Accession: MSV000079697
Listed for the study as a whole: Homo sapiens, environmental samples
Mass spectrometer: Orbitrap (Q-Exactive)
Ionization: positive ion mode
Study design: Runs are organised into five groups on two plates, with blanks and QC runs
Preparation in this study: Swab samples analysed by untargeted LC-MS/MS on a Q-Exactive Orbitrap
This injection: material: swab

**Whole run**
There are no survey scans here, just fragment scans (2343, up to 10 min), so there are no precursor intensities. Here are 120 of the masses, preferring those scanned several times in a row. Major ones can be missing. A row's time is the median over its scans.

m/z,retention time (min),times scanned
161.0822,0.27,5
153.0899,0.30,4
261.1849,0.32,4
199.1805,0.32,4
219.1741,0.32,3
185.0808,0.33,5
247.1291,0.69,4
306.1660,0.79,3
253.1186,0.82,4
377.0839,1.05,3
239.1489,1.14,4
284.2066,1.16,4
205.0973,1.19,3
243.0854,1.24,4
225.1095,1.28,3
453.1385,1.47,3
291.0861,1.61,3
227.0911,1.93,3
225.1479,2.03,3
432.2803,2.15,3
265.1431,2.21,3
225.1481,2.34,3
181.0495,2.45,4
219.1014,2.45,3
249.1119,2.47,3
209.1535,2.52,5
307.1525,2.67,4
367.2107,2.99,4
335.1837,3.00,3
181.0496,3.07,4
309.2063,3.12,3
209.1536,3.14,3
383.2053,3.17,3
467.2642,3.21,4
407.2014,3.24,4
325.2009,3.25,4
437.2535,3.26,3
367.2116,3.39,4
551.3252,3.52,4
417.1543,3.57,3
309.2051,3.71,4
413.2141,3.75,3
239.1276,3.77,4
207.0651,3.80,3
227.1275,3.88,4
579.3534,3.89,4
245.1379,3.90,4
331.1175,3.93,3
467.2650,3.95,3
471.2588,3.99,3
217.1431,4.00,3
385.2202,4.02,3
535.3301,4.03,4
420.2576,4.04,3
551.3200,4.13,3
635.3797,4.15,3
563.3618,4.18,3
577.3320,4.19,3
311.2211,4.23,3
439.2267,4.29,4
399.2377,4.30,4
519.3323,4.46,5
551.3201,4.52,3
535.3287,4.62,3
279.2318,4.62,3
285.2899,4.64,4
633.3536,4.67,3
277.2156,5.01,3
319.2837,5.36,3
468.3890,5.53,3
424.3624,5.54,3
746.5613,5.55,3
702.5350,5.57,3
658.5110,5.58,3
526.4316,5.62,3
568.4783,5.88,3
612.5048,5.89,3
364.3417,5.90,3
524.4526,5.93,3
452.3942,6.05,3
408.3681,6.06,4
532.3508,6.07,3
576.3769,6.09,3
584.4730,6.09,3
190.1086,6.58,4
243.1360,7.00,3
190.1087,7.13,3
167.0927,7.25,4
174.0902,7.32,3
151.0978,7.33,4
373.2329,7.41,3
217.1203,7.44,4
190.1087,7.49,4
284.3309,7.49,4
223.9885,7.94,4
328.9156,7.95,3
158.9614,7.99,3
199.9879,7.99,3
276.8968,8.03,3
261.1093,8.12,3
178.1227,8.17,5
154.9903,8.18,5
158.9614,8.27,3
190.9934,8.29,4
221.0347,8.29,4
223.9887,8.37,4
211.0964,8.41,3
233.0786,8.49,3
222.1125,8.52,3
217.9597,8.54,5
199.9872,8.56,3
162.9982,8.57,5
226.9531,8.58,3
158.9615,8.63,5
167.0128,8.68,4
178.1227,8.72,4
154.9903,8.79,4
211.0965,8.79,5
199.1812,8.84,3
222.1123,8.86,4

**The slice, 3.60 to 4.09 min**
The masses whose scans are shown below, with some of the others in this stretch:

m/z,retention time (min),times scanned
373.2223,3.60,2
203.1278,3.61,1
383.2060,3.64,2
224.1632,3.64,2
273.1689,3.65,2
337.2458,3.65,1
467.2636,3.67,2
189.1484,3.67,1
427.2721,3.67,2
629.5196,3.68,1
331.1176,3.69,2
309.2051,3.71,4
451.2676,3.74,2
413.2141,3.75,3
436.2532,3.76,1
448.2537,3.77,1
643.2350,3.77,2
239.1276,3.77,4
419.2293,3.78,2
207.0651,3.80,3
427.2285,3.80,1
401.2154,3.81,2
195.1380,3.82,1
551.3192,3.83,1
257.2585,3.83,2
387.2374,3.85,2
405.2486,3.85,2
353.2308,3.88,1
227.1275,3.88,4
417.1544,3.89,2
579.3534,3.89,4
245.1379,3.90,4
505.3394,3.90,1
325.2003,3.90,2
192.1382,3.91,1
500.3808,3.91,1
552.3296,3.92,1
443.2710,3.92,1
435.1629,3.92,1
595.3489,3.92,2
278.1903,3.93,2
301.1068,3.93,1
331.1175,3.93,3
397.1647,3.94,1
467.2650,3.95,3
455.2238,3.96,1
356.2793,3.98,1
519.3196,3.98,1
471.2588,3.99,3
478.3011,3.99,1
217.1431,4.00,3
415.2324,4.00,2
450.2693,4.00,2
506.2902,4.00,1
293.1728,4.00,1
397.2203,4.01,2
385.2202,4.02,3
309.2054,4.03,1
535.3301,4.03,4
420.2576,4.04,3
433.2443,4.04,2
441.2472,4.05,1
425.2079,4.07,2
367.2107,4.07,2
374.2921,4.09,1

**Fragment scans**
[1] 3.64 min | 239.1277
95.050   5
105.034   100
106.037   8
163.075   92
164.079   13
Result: Ion C13H19O4+, likely [M+H]+ of C13H18O4; structure open. (p = 0.96).
Annotated peaks:
  m/z 95.050 C6H7O+
  m/z 105.034 C7H5O+
  m/z 163.075 C10H11O2+ (C3H8O2 lost)

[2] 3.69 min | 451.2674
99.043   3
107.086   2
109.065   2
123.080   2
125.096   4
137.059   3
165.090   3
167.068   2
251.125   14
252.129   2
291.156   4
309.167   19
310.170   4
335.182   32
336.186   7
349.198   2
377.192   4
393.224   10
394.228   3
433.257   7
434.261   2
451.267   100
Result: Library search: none. No formula scored well. Mass differences fit H2O to 433.257. Low-mass fragments fit 109.065 C7H9O+, 107.086 C8H11+.

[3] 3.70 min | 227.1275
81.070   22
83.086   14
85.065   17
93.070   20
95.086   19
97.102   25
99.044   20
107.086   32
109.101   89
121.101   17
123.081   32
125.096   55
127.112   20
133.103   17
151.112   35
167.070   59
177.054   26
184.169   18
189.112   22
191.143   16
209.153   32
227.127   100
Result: Ion C12H19O4+, likely [M+H]+ of C12H18O4; structure open. A better scan would help confirm this. (p = 0.71).
Annotated peaks:
  m/z 81.070 C6H9+
  m/z 83.086 C6H11+
  m/z 85.065 C5H9O+
  m/z 93.070 C7H9+
  m/z 95.086 C7H11+
  m/z 97.102 C7H13+
  m/z 99.044 C5H7O2+
  m/z 107.086 C8H11+
  m/z 109.101 C8H13+
  m/z 121.101 C9H13+
  m/z 125.096 C8H13O+
  m/z 127.112 C8H15O+
  m/z 151.112 C10H15O+ (C2H4O3 lost)
  m/z 167.070 C9H11O3+ (C3H8O lost)
  m/z 189.112 C9H17O4+ (C3H2 lost)
  m/z 227.127 C12H19O4+ (precursor)

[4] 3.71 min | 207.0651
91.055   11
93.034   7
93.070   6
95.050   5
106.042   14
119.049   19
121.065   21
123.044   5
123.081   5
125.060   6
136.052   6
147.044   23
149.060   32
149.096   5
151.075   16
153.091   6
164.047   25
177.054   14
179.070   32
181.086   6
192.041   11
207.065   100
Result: Composition C11H11O4+; not identified further. (p = 1.00).
Annotated peaks:
  m/z 91.055 C7H7+
  m/z 93.034 C6H5O+
  m/z 93.070 C7H9+
  m/z 95.050 C6H7O+
  m/z 106.042 C7H6O+•
  m/z 119.049 C8H7O+ (C3H4O3 lost)
  m/z 121.065 C8H9O+ (C3H2O3 lost)
  m/z 123.044 C7H7O2+ (C4H4O2 lost)
  m/z 125.060 C7H9O2+ (C4H2O2 lost)
  m/z 136.052 C8H8O2+•
  m/z 147.044 C9H7O2+ (C2H4O2 lost)
  m/z 149.060 C9H9O2+ (C2H2O2 lost)
  m/z 151.075 C9H11O2+ (C2O2 lost)
  m/z 164.047 C9H8O3+•
  m/z 177.054 C10H9O3+ (CH2O lost)
  m/z 179.070 C10H11O3+ (CO lost)
  m/z 192.041 C10H8O4+•
  m/z 207.065 C11H11O4+ (precursor)

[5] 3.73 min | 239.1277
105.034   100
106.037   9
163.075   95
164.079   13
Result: Ion C13H19O4+, likely [M+H]+ of C13H18O4; structure open. (p = 1.00).
Annotated peaks:
  m/z 105.034 C7H5O+
  m/z 163.075 C10H11O2+ (C3H8O2 lost)
Candidates for C13H18O4 [M+H]+, with the chance of each:
  19% 1-(2-hydroxypropoxy)propan-2-yl benzoate, CC(O)COCC(C)OC(=O)c1ccccc1
  9% 1-(1-hydroxypropan-2-yloxy)propan-2-yl benzoate, CC(CO)OCC(C)OC(=O)c1ccccc1
  8% 2-(2-hydroxypropoxy)propyl benzoate, CC(O)COC(C)COC(=O)c1ccccc1
  6% 3-(3-hydroxypropoxy)propyl benzoate, O=C(OCCCOCCCO)c1ccccc1
  4% 2-(1-hydroxypropan-2-yloxy)propyl benzoate, CC(CO)OC(C)COC(=O)c1ccccc1
  54% not listed

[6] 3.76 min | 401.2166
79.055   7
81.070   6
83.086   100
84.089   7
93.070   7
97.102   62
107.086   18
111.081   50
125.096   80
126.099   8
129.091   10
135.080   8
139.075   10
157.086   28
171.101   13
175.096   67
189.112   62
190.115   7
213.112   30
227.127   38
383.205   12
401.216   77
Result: Ion formula probably C20H33O8+. (p = 0.70).
Annotated peaks:
  m/z 79.055 C6H7+
  m/z 81.070 C6H9+
  m/z 83.086 C6H11+
  m/z 93.070 C7H9+
  m/z 97.102 C7H13+
  m/z 107.086 C8H11+
  m/z 111.081 C7H11O+
  m/z 125.096 C8H13O+
  m/z 129.091 C7H13O2+
  m/z 135.080 C9H11O+
  m/z 139.075 C8H11O2+
  m/z 157.086 C8H13O3+
  m/z 171.101 C9H15O3+
  m/z 175.096 C8H15O4+
  m/z 189.112 C9H17O4+
  m/z 213.112 C11H17O4+
  m/z 227.127 C12H19O4+
  m/z 383.205 C20H31O7+ (H2O lost)
  m/z 401.216 C20H33O8+ (precursor)

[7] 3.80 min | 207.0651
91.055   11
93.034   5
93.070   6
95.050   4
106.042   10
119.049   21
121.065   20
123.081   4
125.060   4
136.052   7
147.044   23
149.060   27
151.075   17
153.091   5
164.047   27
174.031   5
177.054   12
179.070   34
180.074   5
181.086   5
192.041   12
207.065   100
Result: Composition C11H11O4+; not identified further. (p = 1.00).
Annotated peaks:
  m/z 91.055 C7H7+
  m/z 93.034 C6H5O+
  m/z 93.070 C7H9+
  m/z 95.050 C6H7O+
  m/z 106.042 C7H6O+•
  m/z 119.049 C8H7O+ (C3H4O3 lost)
  m/z 121.065 C8H9O+ (C3H2O3 lost)
  m/z 125.060 C7H9O2+ (C4H2O2 lost)
  m/z 136.052 C8H8O2+•
  m/z 147.044 C9H7O2+ (C2H4O2 lost)
  m/z 149.060 C9H9O2+ (C2H2O2 lost)
  m/z 151.075 C9H11O2+ (C2O2 lost)
  m/z 164.047 C9H8O3+•
  m/z 174.031 C10H6O3+•
  m/z 177.054 C10H9O3+ (CH2O lost)
  m/z 179.070 C10H11O3+ (CO lost)
  m/z 192.041 C10H8O4+•
  m/z 207.065 C11H11O4+ (precursor)

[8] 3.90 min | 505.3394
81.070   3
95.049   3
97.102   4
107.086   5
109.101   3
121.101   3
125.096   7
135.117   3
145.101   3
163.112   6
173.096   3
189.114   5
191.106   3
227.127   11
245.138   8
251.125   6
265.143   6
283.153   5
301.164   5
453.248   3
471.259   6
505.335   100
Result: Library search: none. No formula scored well. Low-mass fragments fit 145.101 C11H13+, 135.117 C10H15+, 125.096 C8H13O+, 121.101 C9H13+, 109.101 C8H13+, 107.086 C8H11+, 97.102 C7H13+, 95.049 C6H7O+, 81.070 C6H9+.

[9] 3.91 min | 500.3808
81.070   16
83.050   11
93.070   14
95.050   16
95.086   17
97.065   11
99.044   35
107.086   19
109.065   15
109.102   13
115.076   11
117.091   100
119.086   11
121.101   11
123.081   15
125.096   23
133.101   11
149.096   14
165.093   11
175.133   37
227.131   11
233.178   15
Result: [M+NH4]+ of C24H50O9; a weak lead is PPG (8), CC(O)COC(C)COC(C)COC(C)COC(C)COC(C)COC(C)COC(C)CO or something close to it. (p = 0.57).
Annotated peaks:
  m/z 81.070 C6H9+
  m/z 83.050 C5H7O+
  m/z 93.070 C7H9+
  m/z 95.050 C6H7O+
  m/z 95.086 C7H11+
  m/z 97.065 C6H9O+
  m/z 99.044 C5H7O2+
  m/z 107.086 C8H11+
  m/z 109.065 C7H9O+
  m/z 109.102 C8H13+
  m/z 115.076 C6H11O2+
  m/z 117.091 C6H13O2+
  m/z 119.086 C9H11+
  m/z 121.101 C9H13+
  m/z 125.096 C8H13O+
  m/z 133.101 C10H13+
  m/z 149.096 C10H13O+
  m/z 175.133 C9H19O3+
  m/z 233.178 C15H23NO+•
Candidates for C24H50O9 [M+NH4]+, with the chance of each:
  22% PPG (8), CC(O)COC(C)COC(C)COC(C)COC(C)COC(C)COC(C)COC(C)CO
  4% CC(O)COC(C)COC(C)COC(C)COCC(C)OCC(C)OCC(C)OCC(C)O
  3% OCCCOCCCOCCCOCCCOCCCOCCCOCCCOCCCO
  71% not listed

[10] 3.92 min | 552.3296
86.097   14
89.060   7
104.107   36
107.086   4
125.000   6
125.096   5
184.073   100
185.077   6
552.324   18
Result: A weak lead: PC 18:1;O, C26H50NO9P, [M+H]+. (p = 0.74).
Annotated peaks:
  m/z 86.097 C5H12N+
  m/z 89.060 C4H9O2+
  m/z 104.107 C5H14NO+
  m/z 107.086 C8H11+
  m/z 125.000 C2H6O4P+
  m/z 125.096 C8H13O+
  m/z 184.073 C5H15NO4P+
  m/z 552.324 C26H51NO9P+ (precursor)

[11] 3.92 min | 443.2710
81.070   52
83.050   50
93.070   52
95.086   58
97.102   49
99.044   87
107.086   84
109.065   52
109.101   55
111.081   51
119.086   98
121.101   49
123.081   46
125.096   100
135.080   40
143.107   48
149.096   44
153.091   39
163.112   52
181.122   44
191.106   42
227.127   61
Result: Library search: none. No formula scored well. Low-mass fragments fit 125.096 C8H13O+, 121.101 C9H13+, 119.086 C9H11+, 111.081 C7H11O+, 109.101 C8H13+, 109.065 C7H9O+, 107.086 C8H11+, 99.044 C5H7O2+, 97.102 C7H13+, 95.086 C7H11+, 93.070 C7H9+, 83.050 C5H7O+, 81.070 C6H9+.

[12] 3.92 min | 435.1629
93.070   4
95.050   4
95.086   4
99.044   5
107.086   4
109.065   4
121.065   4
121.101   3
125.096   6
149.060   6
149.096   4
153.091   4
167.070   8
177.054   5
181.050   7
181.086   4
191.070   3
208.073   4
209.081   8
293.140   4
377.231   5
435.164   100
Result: Ion formula probably C22H27O9+. Another ion of the same compound would help confirm this. (p = 0.68).
Annotated peaks:
  m/z 93.070 C7H9+
  m/z 95.050 C6H7O+
  m/z 95.086 C7H11+
  m/z 99.044 C5H7O2+
  m/z 107.086 C8H11+
  m/z 109.065 C7H9O+
  m/z 121.065 C8H9O+
  m/z 121.101 C9H13+
  m/z 125.096 C8H13O+
  m/z 149.060 C9H9O2+
  m/z 149.096 C10H13O+
  m/z 153.091 C9H13O2+
  m/z 167.070 C9H11O3+
  m/z 177.054 C10H9O3+
  m/z 181.050 C9H9O4+
  m/z 181.086 C10H13O3+
  m/z 191.070 C11H11O3+
  m/z 208.073 C11H12O4+•
  m/z 209.081 C11H13O4+
  m/z 435.164 C22H27O9+ (precursor)

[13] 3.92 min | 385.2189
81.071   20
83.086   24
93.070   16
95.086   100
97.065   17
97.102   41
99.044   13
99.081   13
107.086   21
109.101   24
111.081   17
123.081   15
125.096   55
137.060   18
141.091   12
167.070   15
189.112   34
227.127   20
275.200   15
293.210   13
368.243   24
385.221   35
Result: Ion formula probably C18H34NaO7+. Another ion of the same compound would help confirm this. (p = 0.58).
Annotated peaks:
  m/z 81.071 C6H9+
  m/z 83.086 C6H11+
  m/z 93.070 C7H9+
  m/z 95.086 C7H11+
  m/z 97.065 C6H9O+
  m/z 97.102 C7H13+
  m/z 99.044 C5H7O2+
  m/z 99.081 C6H11O+
  m/z 107.086 C8H11+
  m/z 109.101 C8H13+
  m/z 111.081 C7H11O+
  m/z 125.096 C8H13O+
  m/z 137.060 C8H9O2+
  m/z 141.091 C8H13O2+
  m/z 167.070 C9H11O3+
  m/z 189.112 C9H17O4+
  m/z 227.127 C12H19O4+
  m/z 385.221 C18H34NaO7+ (precursor)

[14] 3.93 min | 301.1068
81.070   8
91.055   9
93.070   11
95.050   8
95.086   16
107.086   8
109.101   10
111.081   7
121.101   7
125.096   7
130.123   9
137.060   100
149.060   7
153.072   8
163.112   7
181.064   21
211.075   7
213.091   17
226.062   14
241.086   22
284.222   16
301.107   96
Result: Ion formula probably C17H17O5+. (p = 0.80).
Annotated peaks:
  m/z 81.070 C6H9+
  m/z 91.055 C7H7+
  m/z 93.070 C7H9+
  m/z 95.050 C6H7O+
  m/z 95.086 C7H11+
  m/z 107.086 C8H11+
  m/z 111.081 C7H11O+
  m/z 121.101 C9H13+
  m/z 137.060 C8H9O2+
  m/z 149.060 C9H9O2+
  m/z 181.064 C13H9O+
  m/z 211.075 C14H11O2+ (C3H6O3 lost)
  m/z 213.091 C14H13O2+ (C3H4O3 lost)
  m/z 226.062 C14H10O3+•
  m/z 241.086 C15H13O3+ (C2H4O2 lost)
  m/z 301.107 C17H17O5+ (precursor)
Candidates for C17H16O5 [M+H]+, with the chance of each:
  8% 2,3-bis(4-hydroxy-3-methoxyphenyl)prop-2-enal, COc1cc(C=C(C=O)c2ccc(O)c(OC)c2)ccc1O
  4% COc1cc(C=Cc2cc(C=O)c(O)c(OC)c2)ccc1O
  88% not listed

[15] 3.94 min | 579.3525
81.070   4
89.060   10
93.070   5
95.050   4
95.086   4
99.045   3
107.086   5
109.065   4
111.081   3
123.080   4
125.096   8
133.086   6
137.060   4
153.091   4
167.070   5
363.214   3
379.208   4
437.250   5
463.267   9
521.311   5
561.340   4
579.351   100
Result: Ion formula probably C32H51O9+. A better scan would help confirm this. (p = 0.88).
Annotated peaks:
  m/z 81.070 C6H9+
  m/z 93.070 C7H9+
  m/z 95.050 C6H7O+
  m/z 95.086 C7H11+
  m/z 99.045 C5H7O2+
  m/z 107.086 C8H11+
  m/z 109.065 C7H9O+
  m/z 111.081 C7H11O+
  m/z 125.096 C8H13O+
  m/z 137.060 C8H9O2+
  m/z 153.091 C9H13O2+
  m/z 167.070 C9H11O3+
  m/z 463.267 C26H39O7+
  m/z 521.311 C29H45O8+ (C3H6O lost)
  m/z 561.340 C32H49O8+ (H2O lost)
  m/z 579.351 C32H51O9+ (precursor)

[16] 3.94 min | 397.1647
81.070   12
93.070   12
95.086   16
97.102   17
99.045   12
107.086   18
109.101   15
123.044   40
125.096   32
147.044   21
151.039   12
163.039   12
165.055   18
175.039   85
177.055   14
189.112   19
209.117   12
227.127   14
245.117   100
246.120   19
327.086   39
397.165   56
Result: Ion formula probably C23H25O6+. (p = 0.68).
Annotated peaks:
  m/z 81.070 C6H9+
  m/z 93.070 C7H9+
  m/z 95.086 C7H11+
  m/z 97.102 C7H13+
  m/z 99.045 C5H7O2+
  m/z 107.086 C8H11+
  m/z 109.101 C8H13+
  m/z 123.044 C7H7O2+
  m/z 125.096 C8H13O+
  m/z 147.044 C9H7O2+
  m/z 151.039 C8H7O3+
  m/z 163.039 C9H7O3+
  m/z 165.055 C9H9O3+
  m/z 175.039 C10H7O3+
  m/z 177.055 C10H9O3+
  m/z 189.112 C9H17O4+
  m/z 209.117 C12H17O3+
  m/z 227.127 C12H19O4+
  m/z 245.117 C15H17O3+
  m/z 327.086 C18H15O6+ (C5H10 lost)
  m/z 397.165 C23H25O6+ (precursor)

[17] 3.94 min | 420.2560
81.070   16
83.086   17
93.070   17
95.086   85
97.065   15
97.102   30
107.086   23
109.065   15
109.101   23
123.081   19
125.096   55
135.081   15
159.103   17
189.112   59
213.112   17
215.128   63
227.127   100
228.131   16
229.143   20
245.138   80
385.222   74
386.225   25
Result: Ion formula probably C20H38NO8+.
Annotated peaks:
  m/z 81.070 C6H9+
  m/z 83.086 C6H11+
  m/z 93.070 C7H9+
  m/z 95.086 C7H11+
  m/z 97.065 C6H9O+
  m/z 97.102 C7H13+
  m/z 107.086 C8H11+
  m/z 109.065 C7H9O+
  m/z 109.101 C8H13+
  m/z 125.096 C8H13O+
  m/z 135.081 C9H11O+
  m/z 189.112 C9H17O4+
  m/z 213.112 C11H17O4+
  m/z 215.128 C11H19O4+
  m/z 227.127 C12H19O4+
  m/z 229.143 C12H21O4+
  m/z 245.138 C12H21O5+
  m/z 385.222 C20H33O7+ (H2O + NH3 lost)

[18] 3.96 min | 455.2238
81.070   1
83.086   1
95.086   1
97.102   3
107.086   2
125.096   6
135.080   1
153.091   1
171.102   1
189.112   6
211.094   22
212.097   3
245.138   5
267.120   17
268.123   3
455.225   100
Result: Ion formula probably C21H36NaO9+.
Annotated peaks:
  m/z 81.070 C6H9+
  m/z 83.086 C6H11+
  m/z 95.086 C7H11+
  m/z 97.102 C7H13+
  m/z 107.086 C8H11+
  m/z 125.096 C8H13O+
  m/z 135.080 C9H11O+
  m/z 153.091 C9H13O2+
  m/z 171.102 C9H15O3+
  m/z 189.112 C9H17O4+
  m/z 211.094 C9H16NaO4+
  m/z 245.138 C12H21O5+
  m/z 267.120 C12H20NaO5+
  m/z 455.225 C21H36NaO9+ (precursor)

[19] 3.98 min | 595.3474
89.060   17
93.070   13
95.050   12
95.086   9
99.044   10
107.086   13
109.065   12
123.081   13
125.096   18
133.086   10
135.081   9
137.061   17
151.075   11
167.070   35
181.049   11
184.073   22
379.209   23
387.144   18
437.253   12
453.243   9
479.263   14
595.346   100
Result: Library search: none. No formula scored well. Low-mass fragments fit 135.081 C9H11O+, 133.086 C6H13O3+, 125.096 C8H13O+, 109.065 C7H9O+, 107.086 C8H11+, 99.044 C5H7O2+, 95.086 C7H11+, 95.050 C6H7O+, 93.070 C7H9+, 89.060 C4H9O2+.

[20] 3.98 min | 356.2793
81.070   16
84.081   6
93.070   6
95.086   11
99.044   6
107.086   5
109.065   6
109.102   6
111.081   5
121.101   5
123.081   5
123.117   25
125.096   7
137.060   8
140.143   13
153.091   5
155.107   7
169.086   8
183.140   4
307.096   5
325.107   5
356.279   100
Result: Ion formula probably C20H38NO4+. A better scan would help confirm this. (p = 0.89).
Annotated peaks:
  m/z 81.070 C6H9+
  m/z 93.070 C7H9+
  m/z 95.086 C7H11+
  m/z 99.044 C5H7O2+
  m/z 107.086 C8H11+
  m/z 109.065 C7H9O+
  m/z 109.102 C8H13+
  m/z 111.081 C7H11O+
  m/z 121.101 C9H13+
  m/z 123.117 C9H15+
  m/z 125.096 C8H13O+
  m/z 137.060 C8H9O2+
  m/z 153.091 C9H13O2+
  m/z 155.107 C9H15O2+
  m/z 169.086 C9H13O3+
  m/z 356.279 C20H38NO4+ (precursor)

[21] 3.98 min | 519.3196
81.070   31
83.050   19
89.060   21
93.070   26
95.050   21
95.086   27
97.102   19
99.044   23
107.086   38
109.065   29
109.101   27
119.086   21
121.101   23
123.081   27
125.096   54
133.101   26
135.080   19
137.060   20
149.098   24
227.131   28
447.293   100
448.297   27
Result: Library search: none. No formula scored well. Low-mass fragments fit 133.101 C10H13+, 121.101 C9H13+, 119.086 C9H11+, 109.101 C8H13+, 109.065 C7H9O+, 107.086 C8H11+, 99.044 C5H7O2+, 97.102 C7H13+, 95.086 C7H11+, 95.050 C6H7O+, 93.070 C7H9+, 89.060 C4H9O2+, 83.050 C5H7O+, 81.070 C6H9+.

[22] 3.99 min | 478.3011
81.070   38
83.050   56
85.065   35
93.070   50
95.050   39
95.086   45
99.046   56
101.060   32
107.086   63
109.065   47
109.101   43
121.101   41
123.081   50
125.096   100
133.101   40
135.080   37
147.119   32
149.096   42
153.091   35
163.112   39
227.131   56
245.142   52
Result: Ion formula probably C23H44NO9+. (p = 0.58).
Annotated peaks:
  m/z 81.070 C6H9+
  m/z 83.050 C5H7O+
  m/z 85.065 C5H9O+
  m/z 93.070 C7H9+
  m/z 95.050 C6H7O+
  m/z 95.086 C7H11+
  m/z 101.060 C5H9O2+
  m/z 107.086 C8H11+
  m/z 109.065 C7H9O+
  m/z 109.101 C8H13+
  m/z 121.101 C9H13+
  m/z 125.096 C8H13O+
  m/z 133.101 C10H13+
  m/z 135.080 C9H11O+
  m/z 149.096 C10H13O+
  m/z 153.091 C9H13O2+
  m/z 163.112 C11H15O+
  m/z 227.131 C15H17NO+•
  m/z 245.142 C15H19NO2+•

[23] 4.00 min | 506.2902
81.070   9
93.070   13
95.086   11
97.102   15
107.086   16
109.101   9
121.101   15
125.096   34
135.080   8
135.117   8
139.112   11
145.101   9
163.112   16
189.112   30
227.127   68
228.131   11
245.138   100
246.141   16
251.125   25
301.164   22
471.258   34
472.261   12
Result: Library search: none. No formula scored well. Low-mass fragments fit 145.101 C11H13+, 135.117 C10H15+, 121.101 C9H13+, 109.101 C8H13+, 107.086 C8H11+, 97.102 C7H13+, 95.086 C7H11+, 93.070 C7H9+, 81.070 C6H9+.

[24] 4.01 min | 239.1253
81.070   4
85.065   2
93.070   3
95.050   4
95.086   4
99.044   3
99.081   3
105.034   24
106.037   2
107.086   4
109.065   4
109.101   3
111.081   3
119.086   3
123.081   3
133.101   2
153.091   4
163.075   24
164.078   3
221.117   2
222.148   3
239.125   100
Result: Ion C11H20NaO4+, likely [M+Na]+ of C11H20O4; structure open. Another ion of the same compound would help confirm this. (p = 0.93).
Annotated peaks:
  m/z 81.070 C6H9+
  m/z 85.065 C5H9O+
  m/z 93.070 C7H9+
  m/z 95.050 C6H7O+
  m/z 95.086 C7H11+
  m/z 99.044 C5H7O2+
  m/z 99.081 C6H11O+
  m/z 105.034 C7H5O+
  m/z 107.086 C8H11+
  m/z 109.065 C7H9O+
  m/z 109.101 C8H13+
  m/z 111.081 C7H11O+
  m/z 119.086 C9H11+
  m/z 133.101 C10H13+
  m/z 153.091 C9H13O2+
  m/z 239.125 C11H20NaO4+ (precursor)

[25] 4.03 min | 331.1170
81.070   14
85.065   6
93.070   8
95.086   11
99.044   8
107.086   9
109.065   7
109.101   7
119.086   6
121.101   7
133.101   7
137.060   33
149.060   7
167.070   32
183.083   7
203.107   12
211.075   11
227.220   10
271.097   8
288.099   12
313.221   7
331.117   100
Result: Ion C18H19O6+, likely [M+H]+ of C18H18O6; structure open. (p = 0.80).
Annotated peaks:
  m/z 81.070 C6H9+
  m/z 85.065 C5H9O+
  m/z 93.070 C7H9+
  m/z 95.086 C7H11+
  m/z 99.044 C5H7O2+
  m/z 107.086 C8H11+
  m/z 109.065 C7H9O+
  m/z 109.101 C8H13+
  m/z 119.086 C9H11+
  m/z 121.101 C9H13+
  m/z 133.101 C10H13+
  m/z 137.060 C8H9O2+
  m/z 149.060 C9H9O2+
  m/z 167.070 C9H11O3+
  m/z 203.107 C13H15O2+
  m/z 211.075 C14H11O2+
  m/z 271.097 C16H15O4+ (C2H4O2 lost)
  m/z 288.099 C16H16O5+•
  m/z 331.117 C18H19O6+ (precursor)

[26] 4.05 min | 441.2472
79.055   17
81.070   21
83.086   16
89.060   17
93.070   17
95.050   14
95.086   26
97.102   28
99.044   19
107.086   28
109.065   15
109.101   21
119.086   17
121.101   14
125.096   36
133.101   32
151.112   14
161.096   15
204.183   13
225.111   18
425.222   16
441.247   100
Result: Ion formula probably C23H37O8+. Another ion of the same compound would help confirm this. (p = 0.52).
Annotated peaks:
  m/z 79.055 C6H7+
  m/z 81.070 C6H9+
  m/z 83.086 C6H11+
  m/z 89.060 C4H9O2+
  m/z 93.070 C7H9+
  m/z 95.050 C6H7O+
  m/z 95.086 C7H11+
  m/z 97.102 C7H13+
  m/z 99.044 C5H7O2+
  m/z 107.086 C8H11+
  m/z 109.065 C7H9O+
  m/z 109.101 C8H13+
  m/z 119.086 C9H11+
  m/z 121.101 C9H13+
  m/z 125.096 C8H13O+
  m/z 133.101 C10H13+
  m/z 151.112 C10H15O+
  m/z 161.096 C11H13O+
  m/z 441.247 C23H37O8+ (precursor)

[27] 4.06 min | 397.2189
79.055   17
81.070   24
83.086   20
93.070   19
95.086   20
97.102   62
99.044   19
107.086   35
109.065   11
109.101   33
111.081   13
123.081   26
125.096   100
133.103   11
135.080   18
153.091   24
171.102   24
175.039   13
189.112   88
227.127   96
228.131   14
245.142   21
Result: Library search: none. Candidate ion formulas, none certain: C19H34NaO7+ 0.18. Low-mass fragments fit 111.081 C7H11O+, 109.101 C8H13+, 109.065 C7H9O+, 107.086 C8H11+, 99.044 C5H7O2+, 97.102 C7H13+, 95.086 C7H11+, 93.070 C7H9+, 83.086 C6H11+, 81.070 C6H9+, 79.055 C6H7+.

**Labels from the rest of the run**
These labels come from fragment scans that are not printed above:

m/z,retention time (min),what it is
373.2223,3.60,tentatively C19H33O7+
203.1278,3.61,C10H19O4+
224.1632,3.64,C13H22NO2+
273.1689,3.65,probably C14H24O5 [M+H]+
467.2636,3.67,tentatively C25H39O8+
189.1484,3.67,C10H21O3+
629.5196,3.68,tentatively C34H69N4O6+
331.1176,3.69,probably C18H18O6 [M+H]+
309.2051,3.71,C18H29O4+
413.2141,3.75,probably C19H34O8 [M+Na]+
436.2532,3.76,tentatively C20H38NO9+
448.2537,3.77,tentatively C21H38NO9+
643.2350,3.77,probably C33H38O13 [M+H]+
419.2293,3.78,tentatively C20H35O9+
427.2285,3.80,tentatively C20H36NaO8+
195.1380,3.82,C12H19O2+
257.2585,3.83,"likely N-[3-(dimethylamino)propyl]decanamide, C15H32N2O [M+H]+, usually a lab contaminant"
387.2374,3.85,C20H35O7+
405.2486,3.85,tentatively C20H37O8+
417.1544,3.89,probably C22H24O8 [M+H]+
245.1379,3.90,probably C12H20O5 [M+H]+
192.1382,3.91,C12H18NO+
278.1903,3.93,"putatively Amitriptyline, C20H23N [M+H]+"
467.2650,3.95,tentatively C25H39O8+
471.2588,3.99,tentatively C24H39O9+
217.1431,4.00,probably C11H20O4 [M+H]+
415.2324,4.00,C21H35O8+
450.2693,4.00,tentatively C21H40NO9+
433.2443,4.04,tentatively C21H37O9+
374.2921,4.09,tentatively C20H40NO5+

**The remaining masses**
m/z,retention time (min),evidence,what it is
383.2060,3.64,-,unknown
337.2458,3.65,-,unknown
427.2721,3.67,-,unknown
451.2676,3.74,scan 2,unknown
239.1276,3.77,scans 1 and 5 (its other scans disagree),probably C13H18O4 [M+H]+
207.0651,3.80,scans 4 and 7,C11H11O4+
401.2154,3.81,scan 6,tentatively C20H33O8+
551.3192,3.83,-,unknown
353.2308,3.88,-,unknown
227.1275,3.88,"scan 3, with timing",probably [M+H-H2O]+ of the molecule that gives 245.1379 (C12H20O5)
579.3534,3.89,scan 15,tentatively C32H51O9+
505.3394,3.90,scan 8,unknown
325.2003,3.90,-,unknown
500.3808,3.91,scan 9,"tentatively PPG (8) or an isomer, C24H50O9 [M+NH4]+, usually a lab contaminant"
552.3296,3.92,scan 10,"tentatively PC 18:1;O, C26H50NO9P [M+H]+"
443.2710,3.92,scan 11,unknown
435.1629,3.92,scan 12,tentatively C22H27O9+
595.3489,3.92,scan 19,unknown
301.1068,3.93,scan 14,tentatively C17H17O5+
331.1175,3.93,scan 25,probably C18H18O6 [M+H]+
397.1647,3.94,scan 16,tentatively C23H25O6+
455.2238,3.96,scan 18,tentatively C21H36NaO9+
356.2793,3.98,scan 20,tentatively C20H38NO4+
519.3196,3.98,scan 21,unknown
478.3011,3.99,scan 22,tentatively C23H44NO9+
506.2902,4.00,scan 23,unknown
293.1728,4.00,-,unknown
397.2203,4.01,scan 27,unknown
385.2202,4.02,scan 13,tentatively C18H34NaO7+
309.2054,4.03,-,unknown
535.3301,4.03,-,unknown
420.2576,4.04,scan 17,tentatively C20H38NO8+
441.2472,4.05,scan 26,tentatively C23H37O8+
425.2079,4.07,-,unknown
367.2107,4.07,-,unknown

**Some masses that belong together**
- At 3.90 min, 2 masses probably come from one molecule, C12H20O5: 245.1379 [M+H]+ and 227.1275 [M+H-H2O]+.